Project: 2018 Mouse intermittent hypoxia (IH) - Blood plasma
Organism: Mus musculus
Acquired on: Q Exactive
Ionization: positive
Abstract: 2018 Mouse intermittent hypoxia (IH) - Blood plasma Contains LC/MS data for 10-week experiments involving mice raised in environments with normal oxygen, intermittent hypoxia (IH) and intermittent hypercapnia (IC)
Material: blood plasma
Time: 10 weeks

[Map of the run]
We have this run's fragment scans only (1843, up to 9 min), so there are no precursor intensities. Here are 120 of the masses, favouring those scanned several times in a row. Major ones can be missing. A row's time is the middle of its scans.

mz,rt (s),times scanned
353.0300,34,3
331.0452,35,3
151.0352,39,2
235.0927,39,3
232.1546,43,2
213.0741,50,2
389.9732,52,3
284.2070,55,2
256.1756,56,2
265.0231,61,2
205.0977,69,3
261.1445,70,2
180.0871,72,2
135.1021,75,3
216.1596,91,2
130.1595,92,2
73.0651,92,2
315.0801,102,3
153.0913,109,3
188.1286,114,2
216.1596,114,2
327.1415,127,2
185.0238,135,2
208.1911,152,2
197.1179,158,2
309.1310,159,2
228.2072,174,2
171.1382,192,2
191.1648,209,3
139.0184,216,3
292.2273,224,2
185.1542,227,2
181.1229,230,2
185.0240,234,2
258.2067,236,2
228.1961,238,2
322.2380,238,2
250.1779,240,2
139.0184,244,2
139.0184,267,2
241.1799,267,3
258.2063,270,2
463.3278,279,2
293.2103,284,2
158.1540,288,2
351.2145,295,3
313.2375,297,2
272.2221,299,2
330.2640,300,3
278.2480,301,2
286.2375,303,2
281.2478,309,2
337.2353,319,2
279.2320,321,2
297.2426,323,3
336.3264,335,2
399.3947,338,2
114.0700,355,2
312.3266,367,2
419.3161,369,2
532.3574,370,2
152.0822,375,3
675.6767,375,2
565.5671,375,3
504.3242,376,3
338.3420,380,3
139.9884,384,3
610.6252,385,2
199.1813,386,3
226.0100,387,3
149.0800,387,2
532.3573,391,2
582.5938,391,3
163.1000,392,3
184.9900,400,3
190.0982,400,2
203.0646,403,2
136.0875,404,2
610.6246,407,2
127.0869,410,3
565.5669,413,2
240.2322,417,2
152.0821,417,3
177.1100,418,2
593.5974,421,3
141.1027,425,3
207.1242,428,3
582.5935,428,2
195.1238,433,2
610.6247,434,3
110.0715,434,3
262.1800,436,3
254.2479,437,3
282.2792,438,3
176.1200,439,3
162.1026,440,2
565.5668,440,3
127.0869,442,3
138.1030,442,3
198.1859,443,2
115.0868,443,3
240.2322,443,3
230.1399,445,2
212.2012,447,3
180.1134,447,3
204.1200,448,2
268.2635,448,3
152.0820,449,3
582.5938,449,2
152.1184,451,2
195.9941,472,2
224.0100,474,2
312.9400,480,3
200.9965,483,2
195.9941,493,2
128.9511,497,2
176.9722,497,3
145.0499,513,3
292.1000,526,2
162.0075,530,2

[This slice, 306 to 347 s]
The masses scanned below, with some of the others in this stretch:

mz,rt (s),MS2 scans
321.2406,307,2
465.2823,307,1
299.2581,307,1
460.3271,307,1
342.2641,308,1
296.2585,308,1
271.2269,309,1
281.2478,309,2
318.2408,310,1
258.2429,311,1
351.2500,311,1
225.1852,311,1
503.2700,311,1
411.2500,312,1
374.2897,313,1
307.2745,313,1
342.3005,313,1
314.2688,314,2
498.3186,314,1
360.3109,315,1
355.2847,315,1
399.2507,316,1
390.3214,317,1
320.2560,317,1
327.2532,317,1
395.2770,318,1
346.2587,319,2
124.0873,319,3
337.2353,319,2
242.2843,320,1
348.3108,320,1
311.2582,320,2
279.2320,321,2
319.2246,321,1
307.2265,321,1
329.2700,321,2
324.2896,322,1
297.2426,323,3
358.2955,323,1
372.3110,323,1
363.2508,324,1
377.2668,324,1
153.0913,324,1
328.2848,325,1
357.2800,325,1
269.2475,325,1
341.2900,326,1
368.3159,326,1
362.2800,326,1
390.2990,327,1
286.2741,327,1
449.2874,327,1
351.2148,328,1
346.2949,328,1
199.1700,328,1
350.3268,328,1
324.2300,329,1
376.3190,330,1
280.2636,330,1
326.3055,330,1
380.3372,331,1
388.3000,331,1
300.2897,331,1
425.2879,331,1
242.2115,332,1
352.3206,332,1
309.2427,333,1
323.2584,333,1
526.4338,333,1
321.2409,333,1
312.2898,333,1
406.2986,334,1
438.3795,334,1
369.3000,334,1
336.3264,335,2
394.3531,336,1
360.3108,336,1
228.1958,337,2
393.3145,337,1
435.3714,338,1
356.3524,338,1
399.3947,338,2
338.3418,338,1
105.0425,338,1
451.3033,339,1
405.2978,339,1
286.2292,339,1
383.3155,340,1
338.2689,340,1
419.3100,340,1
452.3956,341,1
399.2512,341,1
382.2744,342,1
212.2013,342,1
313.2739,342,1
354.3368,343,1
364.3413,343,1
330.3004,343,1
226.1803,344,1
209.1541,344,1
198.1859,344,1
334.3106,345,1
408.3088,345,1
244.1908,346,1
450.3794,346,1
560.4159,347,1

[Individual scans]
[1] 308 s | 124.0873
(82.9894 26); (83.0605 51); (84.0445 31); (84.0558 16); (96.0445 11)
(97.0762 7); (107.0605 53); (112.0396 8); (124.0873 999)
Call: Composition C6H10N3+; not identified further.
Annotated peaks:
- 124.0873 = C6H10N3+ precursor
- 107.0605 = C6H7N2+ (loss of NH3)
- 97.0762 = C5H9N2+ (loss of HCN)
- 84.0558 = C3H6N3+ (loss of C3H4)
- 83.0605 = C4H7N2+ (loss of C2H3N)

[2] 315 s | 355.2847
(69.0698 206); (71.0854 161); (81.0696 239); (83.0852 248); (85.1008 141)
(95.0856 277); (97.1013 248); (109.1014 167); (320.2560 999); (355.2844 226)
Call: Composition C21H39O4+; not identified further.
Annotated peaks:
- 355.2844 = C21H39O4+ precursor
- 109.1014 = C8H13+
- 97.1013 = C7H13+
- 95.0856 = C7H11+
- 85.1008 = C6H13+
- 83.0852 = C6H11+
- 81.0696 = C6H9+
- 71.0854 = C5H11+
- 69.0698 = C5H9+

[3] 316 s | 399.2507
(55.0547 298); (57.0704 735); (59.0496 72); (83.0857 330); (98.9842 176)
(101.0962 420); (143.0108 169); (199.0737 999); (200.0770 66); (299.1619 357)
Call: Best structure, with high confidence: Tri(butoxyethyl)phosphate, CCCCOCCOP(=O)(OCCOCCCC)OCCOCCCC (C18H39O7P, [M+H]+).
Possible structures for C18H39O7P [M+H]+ (probability):
- Tri(butoxyethyl)phosphate, CCCCOCCOP(=O)(OCCOCCCC)OCCOCCCC 97%
- none of these 3%
Annotated peaks:
- 299.1619 = C12H28O6P+ (piece *OP(=O)(OCCOCCCC)OCCOCCCC)
- 199.0737 = C6H16O5P+
- 143.0108 = C2H8O5P+
- 101.0962 = C6H13O+ (piece *CCOCCCC)
- 98.9842 = H4O4P+
- 83.0857 = C6H11+
- 59.0496 = C3H7O+
- 57.0704 = C4H9+ (piece *CCCC)
- 55.0547 = C4H7+

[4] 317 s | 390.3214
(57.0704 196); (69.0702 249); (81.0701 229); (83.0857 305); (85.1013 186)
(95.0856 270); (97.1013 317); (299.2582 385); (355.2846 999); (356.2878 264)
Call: Probably MG 18:1;O, C21H40O5, as [M+NH4]+.
Annotated peaks:
- 355.2846 = C21H39O4+ (loss of H2O + NH3)
- 299.2582 = C18H35O3+ (loss of C3H9NO2)
- 97.1013 = C7H13+
- 95.0856 = C7H11+
- 85.1013 = C6H13+
- 83.0857 = C6H11+
- 81.0701 = C6H9+
- 69.0702 = C5H9+
- 57.0704 = C4H9+

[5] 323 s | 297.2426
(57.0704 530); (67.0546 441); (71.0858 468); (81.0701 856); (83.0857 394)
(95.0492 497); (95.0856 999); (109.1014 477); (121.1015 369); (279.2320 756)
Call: Composition C18H33O3+; not identified further.
Annotated peaks:
- 279.2320 = C18H31O2+ (loss of H2O)
- 121.1015 = C9H13+ (loss of C9H20O3)
- 109.1014 = C8H13+ (loss of C10H20O3)
- 95.0856 = C7H11+
- 95.0492 = C6H7O+
- 83.0857 = C6H11+
- 81.0701 = C6H9+
- 71.0858 = C5H11+
- 67.0546 = C5H7+
- 57.0704 = C4H9+

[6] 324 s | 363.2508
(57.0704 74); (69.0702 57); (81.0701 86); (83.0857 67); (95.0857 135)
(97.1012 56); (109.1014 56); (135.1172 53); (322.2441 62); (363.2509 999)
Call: Ion C20H36NaO4+, likely [M+Na]+ of C20H36O4; structure open. Another ion of the same compound would help confirm this.
Annotated peaks:
- 363.2509 = C20H36NaO4+ precursor
- 135.1172 = C10H15+
- 109.1014 = C8H13+
- 97.1012 = C7H13+
- 95.0857 = C7H11+
- 83.0857 = C6H11+
- 81.0701 = C6H9+
- 69.0702 = C5H9+
- 57.0704 = C4H9+

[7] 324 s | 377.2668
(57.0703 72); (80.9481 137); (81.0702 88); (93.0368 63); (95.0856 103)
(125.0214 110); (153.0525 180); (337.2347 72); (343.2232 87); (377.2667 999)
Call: Ion formula probably C21H38NaO4+.
Annotated peaks:
- 377.2667 = C21H38NaO4+ precursor
- 337.2347 = C18H34NaO4+ (loss of C3H4)
- 153.0525 = C6H10NaO3+
- 125.0214 = C4H6NaO3+
- 95.0856 = C7H11+
- 81.0702 = C6H9+
- 57.0703 = C4H9+

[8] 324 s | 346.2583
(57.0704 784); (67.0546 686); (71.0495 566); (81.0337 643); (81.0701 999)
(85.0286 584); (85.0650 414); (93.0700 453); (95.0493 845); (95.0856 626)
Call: Ion C18H36NO5+, likely [M+NH4]+ of C18H32O5; structure open. This scan alone may not settle the call.
Annotated peaks:
- 95.0856 = C7H11+
- 95.0493 = C6H7O+
- 93.0700 = C7H9+
- 85.0650 = C5H9O+
- 85.0286 = C4H5O2+
- 81.0701 = C6H9+
- 81.0337 = C5H5O+
- 71.0495 = C4H7O+
- 67.0546 = C5H7+
- 57.0704 = C4H9+

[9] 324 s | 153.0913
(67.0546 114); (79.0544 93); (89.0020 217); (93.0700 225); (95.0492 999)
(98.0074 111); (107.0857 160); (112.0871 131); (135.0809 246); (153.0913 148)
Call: Composition C9H13O2+; not identified further.
Annotated peaks:
- 153.0913 = C9H13O2+ precursor
- 135.0809 = C9H11O+ (loss of H2O)
- 107.0857 = C8H11+ (loss of CH2O2)
- 95.0492 = C6H7O+ (loss of C3H6O)
- 93.0700 = C7H9+ (loss of C2H4O2)
- 79.0544 = C6H7+ (loss of C3H6O2)
- 67.0546 = C5H7+ (loss of C4H6O2)

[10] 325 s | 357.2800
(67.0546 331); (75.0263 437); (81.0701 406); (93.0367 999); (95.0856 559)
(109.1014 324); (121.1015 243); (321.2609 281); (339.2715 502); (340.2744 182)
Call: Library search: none. No formula scored well. Fragments with one fitting formula: 121.1015 C9H13+, 109.1014 C8H13+, 95.0856 C7H11+, 81.0701 C6H9+, 67.0546 C5H7+.

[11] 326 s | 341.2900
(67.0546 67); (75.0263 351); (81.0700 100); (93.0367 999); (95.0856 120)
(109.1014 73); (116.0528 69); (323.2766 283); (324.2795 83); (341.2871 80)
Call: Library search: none. No formula scored well. Fragments with one fitting formula: 109.1014 C8H13+, 95.0856 C7H11+, 81.0700 C6H9+, 67.0546 C5H7+.

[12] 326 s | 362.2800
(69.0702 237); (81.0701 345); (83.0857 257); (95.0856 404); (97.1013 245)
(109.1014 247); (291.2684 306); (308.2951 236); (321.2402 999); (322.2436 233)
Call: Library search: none. No formula scored well. Fragments with one fitting formula: 109.1014 C8H13+, 97.1013 C7H13+, 95.0856 C7H11+, 83.0857 C6H11+, 81.0701 C6H9+, 69.0702 C5H9+.

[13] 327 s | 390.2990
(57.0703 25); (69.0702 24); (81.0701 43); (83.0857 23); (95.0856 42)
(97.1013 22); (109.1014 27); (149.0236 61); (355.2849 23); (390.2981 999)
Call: Composition C22H41NNaO3+; not identified further. Another ion of the same compound would help confirm this.
Annotated peaks:
- 390.2981 = C22H41NNaO3+ precursor
- 109.1014 = C8H13+
- 97.1013 = C7H13+
- 95.0856 = C7H11+
- 83.0857 = C6H11+
- 81.0701 = C6H9+
- 69.0702 = C5H9+
- 57.0703 = C4H9+

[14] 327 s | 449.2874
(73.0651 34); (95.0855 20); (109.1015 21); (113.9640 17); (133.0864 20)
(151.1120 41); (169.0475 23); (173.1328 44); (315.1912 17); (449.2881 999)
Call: Ion formula probably C24H42NaO6+. Another ion of the same compound would help confirm this.
Annotated peaks:
- 449.2881 = C24H42NaO6+ precursor
- 173.1328 = C13H17+
- 169.0475 = C6H10NaO4+
- 151.1120 = C10H15O+
- 109.1015 = C8H13+
- 95.0855 = C7H11+
- 73.0651 = C4H9O+

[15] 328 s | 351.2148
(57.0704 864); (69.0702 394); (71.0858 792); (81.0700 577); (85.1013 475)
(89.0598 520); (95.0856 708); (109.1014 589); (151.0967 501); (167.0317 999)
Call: Ion formula probably C18H32NaO5+. Another ion of the same compound would help confirm this.
Annotated peaks:
- 167.0317 = C6H8NaO4+ (loss of C12H24O)
- 151.0967 = C6H15O4+
- 109.1014 = C8H13+
- 95.0856 = C7H11+
- 85.1013 = C6H13+
- 81.0700 = C6H9+
- 71.0858 = C5H11+
- 69.0702 = C5H9+
- 57.0704 = C4H9+

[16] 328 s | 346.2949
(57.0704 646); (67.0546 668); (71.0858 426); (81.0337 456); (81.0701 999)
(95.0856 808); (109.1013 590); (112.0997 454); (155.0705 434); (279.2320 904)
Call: Ion C19H40NO4+, likely [M+NH4]+ of C19H36O4; structure open.
Annotated peaks:
- 279.2320 = C18H31O2+
- 155.0705 = C8H11O3+
- 109.1013 = C8H13+
- 95.0856 = C7H11+
- 81.0701 = C6H9+
- 81.0337 = C5H5O+
- 71.0858 = C5H11+
- 67.0546 = C5H7+
- 57.0704 = C4H9+

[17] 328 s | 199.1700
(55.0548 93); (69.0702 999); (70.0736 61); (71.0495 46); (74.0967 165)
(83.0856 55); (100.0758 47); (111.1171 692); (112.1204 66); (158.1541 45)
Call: Ion C12H23O2+, likely [M+H]+ of C12H22O2; structure open.
Annotated peaks:
- 111.1171 = C8H15+ (loss of C4H8O2)
- 83.0856 = C6H11+ (loss of C6H12O2)
- 71.0495 = C4H7O+ (loss of C8H16O)
- 69.0702 = C5H9+ (loss of C7H14O2)
- 55.0548 = C4H7+ (loss of C8H16O2)

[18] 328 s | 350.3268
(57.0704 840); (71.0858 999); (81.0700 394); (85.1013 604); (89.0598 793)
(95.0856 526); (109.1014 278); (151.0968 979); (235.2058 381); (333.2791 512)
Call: [M+NH4]+ of C19H40O4; a weak lead is 2-[2-(2-tridecoxyethoxy)ethoxy]ethanol, CCCCCCCCCCCCCOCCOCCOCCO or something close to it. Class: Organooxygen compounds.
Possible structures for C19H40O4 [M+NH4]+ (probability):
- 2-[2-(2-tridecoxyethoxy)ethoxy]ethanol, CCCCCCCCCCCCCOCCOCCOCCO 41%
- 2-[2-[2-(11-methyldodecoxy)ethoxy]ethoxy]ethanol, CC(C)CCCCCCCCCCOCCOCCOCCO 4%
- none of these 55%
Annotated peaks:
- 151.0968 = C6H15O4+ (loss of C13H29N)
- 109.1014 = C8H13+
- 95.0856 = C7H11+
- 85.1013 = C6H13+
- 81.0700 = C6H9+
- 71.0858 = C5H11+
- 57.0704 = C4H9+

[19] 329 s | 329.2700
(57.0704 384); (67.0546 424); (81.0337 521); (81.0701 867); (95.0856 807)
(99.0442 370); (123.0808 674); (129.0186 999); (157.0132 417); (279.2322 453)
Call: Ion C19H37O4+, likely [M+H]+ of C19H36O4; structure open.
Annotated peaks:
- 279.2322 = C18H31O2+
- 123.0808 = C8H11O+
- 99.0442 = C5H7O2+
- 95.0856 = C7H11+
- 81.0701 = C6H9+
- 81.0337 = C5H5O+
- 67.0546 = C5H7+
- 57.0704 = C4H9+

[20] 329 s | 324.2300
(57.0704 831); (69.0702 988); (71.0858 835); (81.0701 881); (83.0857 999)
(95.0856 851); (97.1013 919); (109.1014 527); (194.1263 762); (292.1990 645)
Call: Ion formula probably C17H35KNO2+. Another ion of the same compound would help confirm this.
Annotated peaks:
- 109.1014 = C8H13+
- 97.1013 = C7H13+
- 95.0856 = C7H11+
- 83.0857 = C6H11+
- 81.0701 = C6H9+
- 71.0858 = C5H11+
- 69.0702 = C5H9+
- 57.0704 = C4H9+

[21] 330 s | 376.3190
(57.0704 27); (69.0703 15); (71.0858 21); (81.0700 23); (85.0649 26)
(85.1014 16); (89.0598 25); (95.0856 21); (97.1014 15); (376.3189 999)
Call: Ion formula probably C22H43NNaO2+. Another ion of the same compound would help confirm this.
Annotated peaks:
- 376.3189 = C22H43NNaO2+ precursor
- 97.1014 = C7H13+
- 95.0856 = C7H11+
- 85.1014 = C6H13+
- 85.0649 = C5H9O+
- 81.0700 = C6H9+
- 71.0858 = C5H11+
- 69.0703 = C5H9+
- 57.0704 = C4H9+

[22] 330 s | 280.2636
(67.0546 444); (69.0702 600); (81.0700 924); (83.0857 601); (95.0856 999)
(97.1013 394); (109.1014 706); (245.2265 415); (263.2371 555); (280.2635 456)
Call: Tentatively the lipid FA 18:2 amide (C18H33NO, [M+H]+).
Annotated peaks:
- 280.2635 = C18H34NO+ precursor
- 263.2371 = C18H31O+ (loss of NH3)
- 245.2265 = C18H29+ (loss of H2O + NH3)
- 109.1014 = C8H13+ (loss of C10H21NO)
- 97.1013 = C7H13+ (loss of C11H21NO)
- 95.0856 = C7H11+ (loss of C11H23NO)
- 83.0857 = C6H11+ (loss of C12H23NO)
- 81.0700 = C6H9+ (loss of C12H25NO)
- 69.0702 = C5H9+
- 67.0546 = C5H7+

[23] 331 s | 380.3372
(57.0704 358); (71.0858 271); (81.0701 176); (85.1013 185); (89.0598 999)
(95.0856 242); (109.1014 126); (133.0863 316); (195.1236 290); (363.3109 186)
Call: [M+NH4]+ of C20H42O5; a weak lead is 3,6,9,12-Tetraoxatetracosan-1-ol, CCCCCCCCCCCCOCCOCCOCCOCCO or something close to it.
Annotated peaks:
- 363.3109 = C20H43O5+ (loss of NH3)
- 195.1236 = C8H19O5+ (loss of C12H27N)
- 109.1014 = C8H13+
- 95.0856 = C7H11+
- 85.1013 = C6H13+
- 81.0701 = C6H9+
- 71.0858 = C5H11+
- 57.0704 = C4H9+

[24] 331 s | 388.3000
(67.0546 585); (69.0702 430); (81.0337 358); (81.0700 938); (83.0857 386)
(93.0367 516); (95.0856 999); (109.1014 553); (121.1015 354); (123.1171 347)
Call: Ion formula probably C22H43ClNO2+.
Annotated peaks:
- 123.1171 = C9H15+
- 121.1015 = C9H13+
- 109.1014 = C8H13+
- 95.0856 = C7H11+
- 83.0857 = C6H11+
- 81.0700 = C6H9+
- 81.0337 = C5H5O+
- 69.0702 = C5H9+
- 67.0546 = C5H7+

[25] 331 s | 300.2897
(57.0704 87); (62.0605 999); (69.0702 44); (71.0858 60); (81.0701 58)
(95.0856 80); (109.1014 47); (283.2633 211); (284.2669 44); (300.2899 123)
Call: [M+H]+, C18H37NO2, C(O)CNC(=O)CCCCCCCCCCCCCCC, Palmitoylethanolamide [level 2] In shorthand, NAE 16:0. Chain, branch and double-bond positions are not determined.
Annotated peaks:
- 300.2899 = C18H38NO2+ precursor
- 283.2633 = C18H35O2+ (loss of NH3)
- 109.1014 = C8H13+
- 95.0856 = C7H11+
- 81.0701 = C6H9+
- 71.0858 = C5H11+
- 69.0702 = C5H9+
- 62.0605 = C2H8NO+
- 57.0704 = C4H9+

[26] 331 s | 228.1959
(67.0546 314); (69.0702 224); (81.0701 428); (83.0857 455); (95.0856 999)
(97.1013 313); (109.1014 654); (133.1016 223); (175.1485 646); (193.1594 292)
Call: Composition C13H26NO2+; not identified further. Class: Fatty Acyls.
Annotated peaks:
- 193.1594 = C13H21O+ (loss of H2O + NH3)
- 175.1485 = C13H19+ (loss of 2 H2O + NH3)
- 133.1016 = C10H13+
- 109.1014 = C8H13+ (loss of C5H13NO2)
- 97.1013 = C7H13+ (loss of C6H13NO2)
- 95.0856 = C7H11+ (loss of C6H15NO2)
- 83.0857 = C6H11+ (loss of C7H15NO2)
- 81.0701 = C6H9+ (loss of C7H17NO2)
- 69.0702 = C5H9+ (loss of C8H17NO2)
- 67.0546 = C5H7+ (loss of C8H19NO2)

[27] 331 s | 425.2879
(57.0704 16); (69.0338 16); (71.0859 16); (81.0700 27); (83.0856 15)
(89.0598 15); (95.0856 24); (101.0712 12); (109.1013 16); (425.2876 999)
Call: Ion C22H42NaO6+, likely [M+Na]+ of C22H42O6; structure open. This scan alone may not settle the call.
Annotated peaks:
- 425.2876 = C22H42NaO6+ precursor
- 109.1013 = C8H13+
- 95.0856 = C7H11+
- 83.0856 = C6H11+
- 81.0700 = C6H9+
- 71.0859 = C5H11+
- 69.0338 = C4H5O+
- 57.0704 = C4H9+

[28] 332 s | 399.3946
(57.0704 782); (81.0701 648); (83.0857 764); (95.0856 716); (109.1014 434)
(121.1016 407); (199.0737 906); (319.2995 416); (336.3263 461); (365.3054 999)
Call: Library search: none. No formula scored well. Fragments with one fitting formula: 121.1016 C9H13+, 109.1014 C8H13+, 95.0856 C7H11+, 83.0857 C6H11+, 81.0701 C6H9+, 57.0704 C4H9+.

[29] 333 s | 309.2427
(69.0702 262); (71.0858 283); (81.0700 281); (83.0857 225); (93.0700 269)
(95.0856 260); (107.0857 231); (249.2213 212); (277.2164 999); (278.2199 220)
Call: Probably FA 18:3;O methyl ester, C19H32O3, as [M+H]+.
Annotated peaks:
- 277.2164 = C18H29O2+ (loss of CH4O)
- 249.2213 = C17H29O+ (loss of C2H4O2)
- 107.0857 = C8H11+
- 95.0856 = C7H11+
- 93.0700 = C7H9+
- 83.0857 = C6H11+
- 81.0700 = C6H9+
- 71.0858 = C5H11+
- 69.0702 = C5H9+

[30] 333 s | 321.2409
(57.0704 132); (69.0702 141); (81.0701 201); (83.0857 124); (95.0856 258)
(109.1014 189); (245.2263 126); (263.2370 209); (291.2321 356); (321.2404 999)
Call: Ion formula probably C18H34NaO3+. Another ion of the same compound would help confirm this.
Annotated peaks:
- 321.2404 = C18H34NaO3+ precursor
- 263.2370 = C18H31O+
- 245.2263 = C18H29+
- 109.1014 = C8H13+
- 95.0856 = C7H11+
- 83.0857 = C6H11+
- 81.0701 = C6H9+
- 69.0702 = C5H9+
- 57.0704 = C4H9+

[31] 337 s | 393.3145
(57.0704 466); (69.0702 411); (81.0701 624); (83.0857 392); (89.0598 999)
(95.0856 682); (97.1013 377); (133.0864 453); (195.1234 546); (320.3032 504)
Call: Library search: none. No formula scored well. Fragments with one fitting formula: 133.0864 C6H13O3+, 97.1013 C7H13+, 95.0856 C7H11+, 89.0598 C4H9O2+, 83.0857 C6H11+, 81.0701 C6H9+, 69.0702 C5H9+, 57.0704 C4H9+. Often a marker: 133.0864 (polyethylene glycol unit), 89.0598 (polyethylene glycol unit); isomers are possible.

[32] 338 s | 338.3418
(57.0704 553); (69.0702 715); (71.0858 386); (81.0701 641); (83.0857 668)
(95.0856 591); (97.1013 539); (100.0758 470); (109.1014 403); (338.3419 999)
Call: [M+H]+ of C22H43NO. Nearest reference: FA 22:1 amide; the fit is partial.
Annotated peaks:
- 338.3419 = C22H44NO+ precursor
- 109.1014 = C8H13+
- 100.0758 = C5H10NO+
- 97.1013 = C7H13+
- 95.0856 = C7H11+
- 83.0857 = C6H11+
- 81.0701 = C6H9+
- 71.0858 = C5H11+
- 69.0702 = C5H9+
- 57.0704 = C4H9+

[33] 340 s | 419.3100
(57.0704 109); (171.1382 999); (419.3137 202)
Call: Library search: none. No formula scored well. Fragments with one fitting formula: 171.1382 C10H19O2+, 57.0704 C4H9+.

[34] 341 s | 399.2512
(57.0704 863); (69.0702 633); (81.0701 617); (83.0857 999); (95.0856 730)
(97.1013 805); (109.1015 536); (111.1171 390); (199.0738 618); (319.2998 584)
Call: Tentatively Tri(butoxyethyl)phosphate, CCCCOCCOP(=O)(OCCOCCCC)OCCOCCCC (C18H39O7P, [M+H]+). This scan alone may not settle the call.
Possible structures for C18H39O7P [M+H]+ (probability):
- Tri(butoxyethyl)phosphate, CCCCOCCOP(=O)(OCCOCCCC)OCCOCCCC 63%
- tris[2-(2-methylpropoxy)ethyl] phosphate, CC(C)COCCOP(=O)(OCCOCC(C)C)OCCOCC(C)C 3%
- tris(2-butan-2-yloxyethyl) phosphate, CCC(C)OCCOP(=O)(OCCOC(C)CC)OCCOC(C)CC 3%
- none of these 31%
Annotated peaks:
- 199.0738 = C6H16O5P+
- 111.1171 = C8H15+
- 109.1015 = C8H13+
- 97.1013 = C7H13+
- 95.0856 = C7H11+
- 83.0857 = C6H11+
- 81.0701 = C6H9+
- 69.0702 = C5H9+
- 57.0704 = C4H9+

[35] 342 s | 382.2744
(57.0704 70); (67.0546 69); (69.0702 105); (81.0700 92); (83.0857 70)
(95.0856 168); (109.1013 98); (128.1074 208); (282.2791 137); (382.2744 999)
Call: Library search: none. No formula scored well. Fragments with one fitting formula: 128.1074 C7H14NO+, 109.1013 C8H13+, 95.0856 C7H11+, 83.0857 C6H11+, 81.0700 C6H9+, 69.0702 C5H9+, 67.0546 C5H7+, 57.0704 C4H9+.

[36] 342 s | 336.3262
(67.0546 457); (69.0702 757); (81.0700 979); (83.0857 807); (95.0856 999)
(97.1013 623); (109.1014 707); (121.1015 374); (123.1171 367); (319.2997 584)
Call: Composition C22H42NO+; not identified further.
Annotated peaks:
- 319.2997 = C22H39O+ (loss of NH3)
- 123.1171 = C9H15+
- 121.1015 = C9H13+
- 109.1014 = C8H13+
- 97.1013 = C7H13+
- 95.0856 = C7H11+
- 83.0857 = C6H11+
- 81.0700 = C6H9+
- 69.0702 = C5H9+
- 67.0546 = C5H7+

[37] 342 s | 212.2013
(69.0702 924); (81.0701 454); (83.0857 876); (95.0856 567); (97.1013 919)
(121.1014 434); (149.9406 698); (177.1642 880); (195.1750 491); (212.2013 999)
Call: Composition C13H26NO+; not identified further.
Annotated peaks:
- 212.2013 = C13H26NO+ precursor
- 195.1750 = C13H23O+ (loss of NH3)
- 177.1642 = C13H21+ (loss of H2O + NH3)
- 97.1013 = C7H13+ (loss of C6H13NO)
- 95.0856 = C7H11+ (loss of C6H15NO)
- 83.0857 = C6H11+ (loss of C7H15NO)
- 81.0701 = C6H9+ (loss of C7H17NO)
- 69.0702 = C5H9+ (loss of C8H17NO)

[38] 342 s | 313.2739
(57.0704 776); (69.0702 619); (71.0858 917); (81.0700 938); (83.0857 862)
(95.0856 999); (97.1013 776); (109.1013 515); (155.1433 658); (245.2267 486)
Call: Composition C19H37O3+; not identified further.
Annotated peaks:
- 245.2267 = C18H29+
- 155.1433 = C10H19O+ (loss of C9H18O2)
- 109.1013 = C8H13+
- 97.1013 = C7H13+
- 95.0856 = C7H11+
- 83.0857 = C6H11+
- 81.0700 = C6H9+
- 71.0858 = C5H11+
- 69.0702 = C5H9+
- 57.0704 = C4H9+

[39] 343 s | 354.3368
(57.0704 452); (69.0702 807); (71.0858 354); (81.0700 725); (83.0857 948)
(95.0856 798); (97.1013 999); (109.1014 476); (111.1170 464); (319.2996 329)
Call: Composition C22H44NO2+; not identified further.
Annotated peaks:
- 319.2996 = C22H39O+ (loss of H2O + NH3)
- 111.1170 = C8H15+
- 109.1014 = C8H13+
- 97.1013 = C7H13+
- 95.0856 = C7H11+
- 83.0857 = C6H11+
- 81.0700 = C6H9+
- 71.0858 = C5H11+
- 69.0702 = C5H9+
- 57.0704 = C4H9+

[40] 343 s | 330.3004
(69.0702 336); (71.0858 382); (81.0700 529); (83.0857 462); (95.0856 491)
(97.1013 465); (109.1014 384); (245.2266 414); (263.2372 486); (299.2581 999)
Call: Composition C19H40NO3+; not identified further.
Annotated peaks:
- 299.2581 = C18H35O3+ (loss of CH5N)
- 263.2372 = C18H31O+
- 245.2266 = C18H29+
- 109.1014 = C8H13+
- 97.1013 = C7H13+
- 95.0856 = C7H11+
- 83.0857 = C6H11+
- 81.0700 = C6H9+
- 71.0858 = C5H11+
- 69.0702 = C5H9+

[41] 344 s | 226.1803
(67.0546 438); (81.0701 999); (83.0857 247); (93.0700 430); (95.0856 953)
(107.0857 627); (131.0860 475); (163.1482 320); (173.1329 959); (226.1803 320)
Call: Level 3: related to the [M+H-H2O]+ ion of Brassylic acid, O=C(O)CCCCCCCCCCCC(=O)O, with +HN -O (-0.9840 Da). Ion formula C13H24NO2+. Suggests O replaced by NH (such as acid to amide). The link is tentative.
Annotated peaks:
- 226.1803 = C13H24NO2+ precursor
- 173.1329 = C13H17+ (loss of 2 H2O + NH3)
- 163.1482 = C12H19+ (loss of CH5NO2)
- 131.0860 = C10H11+
- 107.0857 = C8H11+ (loss of C5H13NO2)
- 95.0856 = C7H11+ (loss of C6H13NO2)
- 93.0700 = C7H9+ (loss of C6H15NO2)
- 83.0857 = C6H11+ (loss of C7H13NO2)
- 81.0701 = C6H9+ (loss of C7H15NO2)

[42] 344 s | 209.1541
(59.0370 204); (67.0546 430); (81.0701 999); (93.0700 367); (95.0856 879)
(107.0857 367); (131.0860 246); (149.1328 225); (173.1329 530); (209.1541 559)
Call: Composition C13H21O2+; not identified further.
Annotated peaks:
- 209.1541 = C13H21O2+ precursor
- 173.1329 = C13H17+ (loss of 2 H2O)
- 149.1328 = C11H17+ (loss of C2H4O2)
- 131.0860 = C10H11+
- 107.0857 = C8H11+ (loss of C5H10O2)
- 95.0856 = C7H11+ (loss of C6H10O2)
- 93.0700 = C7H9+ (loss of C6H12O2)
- 81.0701 = C6H9+ (loss of C7H12O2)
- 67.0546 = C5H7+ (loss of C8H14O2)

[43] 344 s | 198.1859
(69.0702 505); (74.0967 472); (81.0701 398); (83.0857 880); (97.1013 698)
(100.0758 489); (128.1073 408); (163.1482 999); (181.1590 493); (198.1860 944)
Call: Composition C12H24NO+; not identified further.
Annotated peaks:
- 198.1860 = C12H24NO+ precursor
- 181.1590 = C12H21O+ (loss of NH3)
- 163.1482 = C12H19+ (loss of H2O + NH3)
- 128.1073 = C7H14NO+ (loss of C5H10)
- 100.0758 = C5H10NO+ (loss of C7H14)
- 97.1013 = C7H13+ (loss of C5H11NO)
- 83.0857 = C6H11+ (loss of C6H13NO)
- 81.0701 = C6H9+ (loss of C6H15NO)
- 74.0967 = C4H12N+ (loss of C8H12O)
- 69.0702 = C5H9+ (loss of C7H15NO)

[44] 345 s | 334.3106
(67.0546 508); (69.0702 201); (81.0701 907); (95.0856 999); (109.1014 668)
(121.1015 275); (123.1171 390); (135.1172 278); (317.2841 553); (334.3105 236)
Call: Composition C22H40NO+; not identified further. Class: Fatty Acyls.
Annotated peaks:
- 334.3105 = C22H40NO+ precursor
- 317.2841 = C22H37O+ (loss of NH3)
- 135.1172 = C10H15+ (loss of C12H25NO)
- 123.1171 = C9H15+
- 121.1015 = C9H13+
- 109.1014 = C8H13+
- 95.0856 = C7H11+
- 81.0701 = C6H9+
- 69.0702 = C5H9+
- 67.0546 = C5H7+

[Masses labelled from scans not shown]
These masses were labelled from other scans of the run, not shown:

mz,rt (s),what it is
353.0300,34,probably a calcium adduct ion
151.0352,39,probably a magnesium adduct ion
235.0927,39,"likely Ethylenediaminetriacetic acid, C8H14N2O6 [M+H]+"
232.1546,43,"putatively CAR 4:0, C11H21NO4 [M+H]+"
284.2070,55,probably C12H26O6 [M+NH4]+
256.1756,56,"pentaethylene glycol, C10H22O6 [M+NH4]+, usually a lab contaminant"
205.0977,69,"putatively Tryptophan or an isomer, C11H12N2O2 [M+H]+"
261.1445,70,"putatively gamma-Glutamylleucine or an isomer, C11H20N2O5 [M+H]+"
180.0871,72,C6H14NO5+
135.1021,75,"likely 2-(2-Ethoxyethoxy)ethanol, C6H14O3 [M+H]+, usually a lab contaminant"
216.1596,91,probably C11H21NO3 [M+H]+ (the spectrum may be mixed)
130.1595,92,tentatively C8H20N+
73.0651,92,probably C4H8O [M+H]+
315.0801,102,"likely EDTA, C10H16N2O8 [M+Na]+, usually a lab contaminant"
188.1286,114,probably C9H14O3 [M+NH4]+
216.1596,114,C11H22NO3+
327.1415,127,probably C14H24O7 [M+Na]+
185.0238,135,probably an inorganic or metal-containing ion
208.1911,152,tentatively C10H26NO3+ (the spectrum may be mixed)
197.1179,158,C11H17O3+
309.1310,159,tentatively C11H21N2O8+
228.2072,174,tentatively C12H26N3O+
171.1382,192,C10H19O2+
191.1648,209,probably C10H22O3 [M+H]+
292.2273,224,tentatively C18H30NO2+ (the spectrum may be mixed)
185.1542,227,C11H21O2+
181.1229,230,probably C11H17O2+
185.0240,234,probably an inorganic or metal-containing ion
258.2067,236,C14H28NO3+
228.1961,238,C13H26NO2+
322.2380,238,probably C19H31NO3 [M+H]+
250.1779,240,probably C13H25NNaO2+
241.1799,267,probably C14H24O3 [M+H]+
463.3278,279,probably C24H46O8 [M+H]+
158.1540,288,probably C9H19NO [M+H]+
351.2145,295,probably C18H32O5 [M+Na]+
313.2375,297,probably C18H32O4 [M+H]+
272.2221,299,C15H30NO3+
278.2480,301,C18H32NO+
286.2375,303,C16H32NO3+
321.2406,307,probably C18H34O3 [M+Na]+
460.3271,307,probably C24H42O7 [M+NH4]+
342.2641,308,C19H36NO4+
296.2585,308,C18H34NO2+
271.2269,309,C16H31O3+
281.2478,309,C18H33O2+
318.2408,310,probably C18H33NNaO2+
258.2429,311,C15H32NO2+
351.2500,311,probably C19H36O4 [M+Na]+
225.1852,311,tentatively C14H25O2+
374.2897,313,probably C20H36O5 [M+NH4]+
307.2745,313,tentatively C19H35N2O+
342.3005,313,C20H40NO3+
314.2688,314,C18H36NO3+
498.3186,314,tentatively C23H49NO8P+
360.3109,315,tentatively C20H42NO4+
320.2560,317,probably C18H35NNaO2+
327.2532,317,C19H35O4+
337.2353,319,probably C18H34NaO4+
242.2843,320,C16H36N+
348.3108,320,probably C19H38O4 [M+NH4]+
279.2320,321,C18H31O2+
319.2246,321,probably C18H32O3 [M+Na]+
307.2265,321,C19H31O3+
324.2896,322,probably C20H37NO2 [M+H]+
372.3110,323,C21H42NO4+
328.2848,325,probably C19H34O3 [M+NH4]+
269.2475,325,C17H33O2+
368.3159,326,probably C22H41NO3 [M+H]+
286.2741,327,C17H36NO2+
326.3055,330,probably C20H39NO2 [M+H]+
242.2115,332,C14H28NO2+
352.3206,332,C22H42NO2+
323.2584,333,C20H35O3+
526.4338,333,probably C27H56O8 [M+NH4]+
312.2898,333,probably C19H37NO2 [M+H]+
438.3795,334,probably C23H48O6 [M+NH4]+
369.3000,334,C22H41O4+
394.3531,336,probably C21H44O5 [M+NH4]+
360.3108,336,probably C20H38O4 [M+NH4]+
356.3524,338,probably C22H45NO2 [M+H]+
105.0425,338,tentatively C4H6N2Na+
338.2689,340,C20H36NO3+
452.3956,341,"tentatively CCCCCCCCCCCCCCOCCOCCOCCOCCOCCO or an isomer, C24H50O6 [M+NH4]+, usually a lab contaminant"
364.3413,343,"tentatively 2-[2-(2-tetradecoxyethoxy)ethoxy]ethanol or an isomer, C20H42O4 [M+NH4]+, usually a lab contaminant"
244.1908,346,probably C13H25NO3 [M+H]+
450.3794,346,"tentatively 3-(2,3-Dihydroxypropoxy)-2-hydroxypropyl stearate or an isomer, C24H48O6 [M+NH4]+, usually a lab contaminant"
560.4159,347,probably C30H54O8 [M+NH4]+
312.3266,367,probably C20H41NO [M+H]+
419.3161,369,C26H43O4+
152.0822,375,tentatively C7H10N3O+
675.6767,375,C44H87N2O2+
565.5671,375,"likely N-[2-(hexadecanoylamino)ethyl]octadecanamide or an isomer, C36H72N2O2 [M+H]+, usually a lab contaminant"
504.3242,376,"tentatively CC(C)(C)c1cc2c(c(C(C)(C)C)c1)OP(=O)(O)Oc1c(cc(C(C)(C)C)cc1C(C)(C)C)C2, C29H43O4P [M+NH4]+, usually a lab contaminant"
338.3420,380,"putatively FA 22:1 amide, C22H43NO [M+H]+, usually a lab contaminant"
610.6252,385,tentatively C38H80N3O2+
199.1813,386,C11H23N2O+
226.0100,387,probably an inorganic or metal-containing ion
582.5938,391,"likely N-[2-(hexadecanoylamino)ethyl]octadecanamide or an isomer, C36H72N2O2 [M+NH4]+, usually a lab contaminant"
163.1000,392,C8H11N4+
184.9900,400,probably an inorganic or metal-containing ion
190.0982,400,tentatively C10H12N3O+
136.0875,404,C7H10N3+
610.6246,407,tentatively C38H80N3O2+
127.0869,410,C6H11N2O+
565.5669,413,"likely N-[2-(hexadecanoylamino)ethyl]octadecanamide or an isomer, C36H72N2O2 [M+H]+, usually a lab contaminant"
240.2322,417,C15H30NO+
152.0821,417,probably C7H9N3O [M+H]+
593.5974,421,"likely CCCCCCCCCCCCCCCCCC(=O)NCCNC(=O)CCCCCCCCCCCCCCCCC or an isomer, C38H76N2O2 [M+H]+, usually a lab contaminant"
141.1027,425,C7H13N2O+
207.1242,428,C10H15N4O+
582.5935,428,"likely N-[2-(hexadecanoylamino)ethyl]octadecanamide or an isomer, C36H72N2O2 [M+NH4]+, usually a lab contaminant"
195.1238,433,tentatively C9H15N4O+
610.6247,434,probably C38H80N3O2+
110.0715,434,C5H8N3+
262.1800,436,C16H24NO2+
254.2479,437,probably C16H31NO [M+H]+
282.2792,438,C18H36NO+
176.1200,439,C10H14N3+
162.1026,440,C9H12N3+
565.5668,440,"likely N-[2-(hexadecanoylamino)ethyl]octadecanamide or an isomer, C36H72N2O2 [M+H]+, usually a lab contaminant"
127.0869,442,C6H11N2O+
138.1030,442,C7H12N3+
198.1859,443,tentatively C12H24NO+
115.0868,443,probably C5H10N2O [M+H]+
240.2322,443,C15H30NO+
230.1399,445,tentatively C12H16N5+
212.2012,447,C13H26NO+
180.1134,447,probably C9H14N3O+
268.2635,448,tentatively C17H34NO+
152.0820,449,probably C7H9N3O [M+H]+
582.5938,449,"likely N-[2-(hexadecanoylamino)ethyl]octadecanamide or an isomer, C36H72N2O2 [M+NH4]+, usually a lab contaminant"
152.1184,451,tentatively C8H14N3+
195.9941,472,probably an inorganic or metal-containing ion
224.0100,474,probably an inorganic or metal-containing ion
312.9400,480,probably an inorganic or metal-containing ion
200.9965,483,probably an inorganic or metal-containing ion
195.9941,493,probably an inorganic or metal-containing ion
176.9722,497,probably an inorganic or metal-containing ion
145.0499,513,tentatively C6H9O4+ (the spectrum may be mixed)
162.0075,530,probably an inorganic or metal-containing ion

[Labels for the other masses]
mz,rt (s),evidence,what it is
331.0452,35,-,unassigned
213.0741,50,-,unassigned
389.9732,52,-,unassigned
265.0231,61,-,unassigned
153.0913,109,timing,probably [M+H-H2O]+ of the molecule that gives 188.1286 (C9H14O3)
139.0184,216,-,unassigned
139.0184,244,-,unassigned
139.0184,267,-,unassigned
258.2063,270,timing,probably [M+NH4]+ of the molecule that gives 241.1799 (C14H24O3)
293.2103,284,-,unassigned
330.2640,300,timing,probably [M+NH4]+ of the molecule that gives 313.2375 (C18H32O4)
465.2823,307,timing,probably [M+Na]+ of the molecule that gives 460.3271 (C24H42O7)
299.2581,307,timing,probably [M+H]+ of the molecule that gives 321.2406 (C18H34O3)
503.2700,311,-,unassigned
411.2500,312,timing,probably [M+K]+ of the molecule that gives 390.3214 (likely MG 18:1;O)
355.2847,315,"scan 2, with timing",probably [M+H-H2O]+ of the molecule that gives 390.3214 (likely MG 18:1;O)
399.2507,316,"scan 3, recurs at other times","Tri(butoxyethyl)phosphate, C18H39O7P [M+H]+, usually a lab contaminant (perhaps background, or a peak's tail)"
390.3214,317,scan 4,"likely MG 18:1;O, C21H40O5 [M+NH4]+"
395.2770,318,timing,probably [M+Na]+ of the molecule that gives 390.3214 (likely MG 18:1;O)
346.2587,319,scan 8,probably C18H32O5 [M+NH4]+
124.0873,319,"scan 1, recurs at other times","C6H10N3+ (perhaps background, or a peak's tail)"
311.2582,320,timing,probably [M+H-H2O]+ of the molecule that gives 329.2700 (C19H36O4)
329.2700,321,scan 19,probably C19H36O4 [M+H]+
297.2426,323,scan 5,C18H33O3+
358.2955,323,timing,probably [M+NH4]+ of the molecule that gives 363.2508 (C20H36O4)
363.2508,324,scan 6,probably C20H36O4 [M+Na]+
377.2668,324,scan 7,tentatively C21H38NaO4+
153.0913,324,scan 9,C9H13O2+
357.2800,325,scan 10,unassigned
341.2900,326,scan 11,unassigned
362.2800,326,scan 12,unassigned
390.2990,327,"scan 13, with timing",probably [M+Na]+ of the molecule that gives 368.3159 (C22H41NO3)
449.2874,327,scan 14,tentatively C24H42NaO6+
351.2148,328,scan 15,tentatively C18H32NaO5+
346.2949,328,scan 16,probably C19H36O4 [M+NH4]+
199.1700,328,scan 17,probably C12H22O2 [M+H]+
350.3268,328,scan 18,"tentatively 2-[2-(2-tridecoxyethoxy)ethoxy]ethanol or an isomer, C19H40O4 [M+NH4]+, usually a lab contaminant"
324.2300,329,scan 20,tentatively C17H35KNO2+
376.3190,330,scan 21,tentatively C22H43NNaO2+
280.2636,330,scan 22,"tentatively FA 18:2 amide, C18H33NO [M+H]+"
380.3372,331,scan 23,"tentatively 3,6,9,12-Tetraoxatetracosan-1-ol or an isomer, C20H42O5 [M+NH4]+, usually a lab contaminant"
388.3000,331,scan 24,tentatively C22H43ClNO2+
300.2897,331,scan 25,"putatively Palmitoylethanolamide or an isomer, C18H37NO2 [M+H]+"
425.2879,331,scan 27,probably C22H42O6 [M+Na]+
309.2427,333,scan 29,"likely FA 18:3;O methyl ester, C19H32O3 [M+H]+"
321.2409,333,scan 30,tentatively C18H34NaO3+
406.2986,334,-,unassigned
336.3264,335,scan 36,C22H42NO+
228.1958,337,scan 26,C13H26NO2+
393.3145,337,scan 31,unassigned
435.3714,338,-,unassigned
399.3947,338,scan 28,unassigned
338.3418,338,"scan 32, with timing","tentatively FA 22:1 amide or an isomer, C22H43NO [M+H]+, usually a lab contaminant, though it may just be [M+H-H2O]+ of the molecule that gives 356.3524 (C22H45NO2)"
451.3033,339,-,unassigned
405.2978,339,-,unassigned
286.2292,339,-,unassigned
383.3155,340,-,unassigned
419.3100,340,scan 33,unassigned
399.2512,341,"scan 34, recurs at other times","tentatively Tri(butoxyethyl)phosphate, C18H39O7P [M+H]+, usually a lab contaminant (perhaps background, or a peak's tail)"
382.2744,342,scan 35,unassigned
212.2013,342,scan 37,C13H26NO+
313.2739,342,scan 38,C19H37O3+
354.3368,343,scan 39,C22H44NO2+
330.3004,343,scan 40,C19H40NO3+
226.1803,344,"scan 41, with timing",probably [M+H-H2O]+ of the molecule that gives 244.1908 (C13H25NO3)
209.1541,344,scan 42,C13H21O2+
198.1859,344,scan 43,C12H24NO+
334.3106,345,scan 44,C22H40NO+
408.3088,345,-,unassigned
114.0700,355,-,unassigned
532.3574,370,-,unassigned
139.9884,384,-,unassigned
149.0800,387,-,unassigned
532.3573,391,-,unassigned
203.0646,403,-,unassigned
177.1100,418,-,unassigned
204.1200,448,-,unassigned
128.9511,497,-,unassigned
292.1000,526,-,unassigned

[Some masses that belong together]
- At 114 s, 2 masses probably come from one molecule, C9H14O3: 188.1286 [M+NH4]+ and 153.0913 [M+H-H2O]+.
- At 267 s, 2 masses probably come from one molecule, C14H24O3: 241.1799 [M+H]+ and 258.2063 [M+NH4]+.
- At 297 s, 2 masses probably come from one molecule, C18H32O4: 313.2375 [M+H]+ and 330.2640 [M+NH4]+.
- At 307 s, 2 masses probably come from one molecule, C18H34O3: 321.2406 [M+Na]+ and 299.2581 [M+H]+.
- At 307 s, 2 masses probably come from one molecule, C24H42O7: 460.3271 [M+NH4]+ and 465.2823 [M+Na]+.
- At 317 s, 4 masses probably come from one molecule, likely MG 18:1;O (C21H40O5): 390.3214 [M+NH4]+, 395.2770 [M+Na]+, 411.2500 [M+K]+ and 355.2847 [M+H-H2O]+.
- At 321 s, 2 masses probably come from one molecule, C19H36O4: 329.2700 [M+H]+ and 311.2582 [M+H-H2O]+.
- At 324 s, 2 masses probably come from one molecule, C20H36O4: 363.2508 [M+Na]+ and 358.2955 [M+NH4]+.
- At 326 s, 2 masses probably come from one molecule, C22H41NO3: 368.3159 [M+H]+ and 390.2990 [M+Na]+.
- At 346 s, 2 masses probably come from one molecule, C13H25NO3: 244.1908 [M+H]+ and 226.1803 [M+H-H2O]+.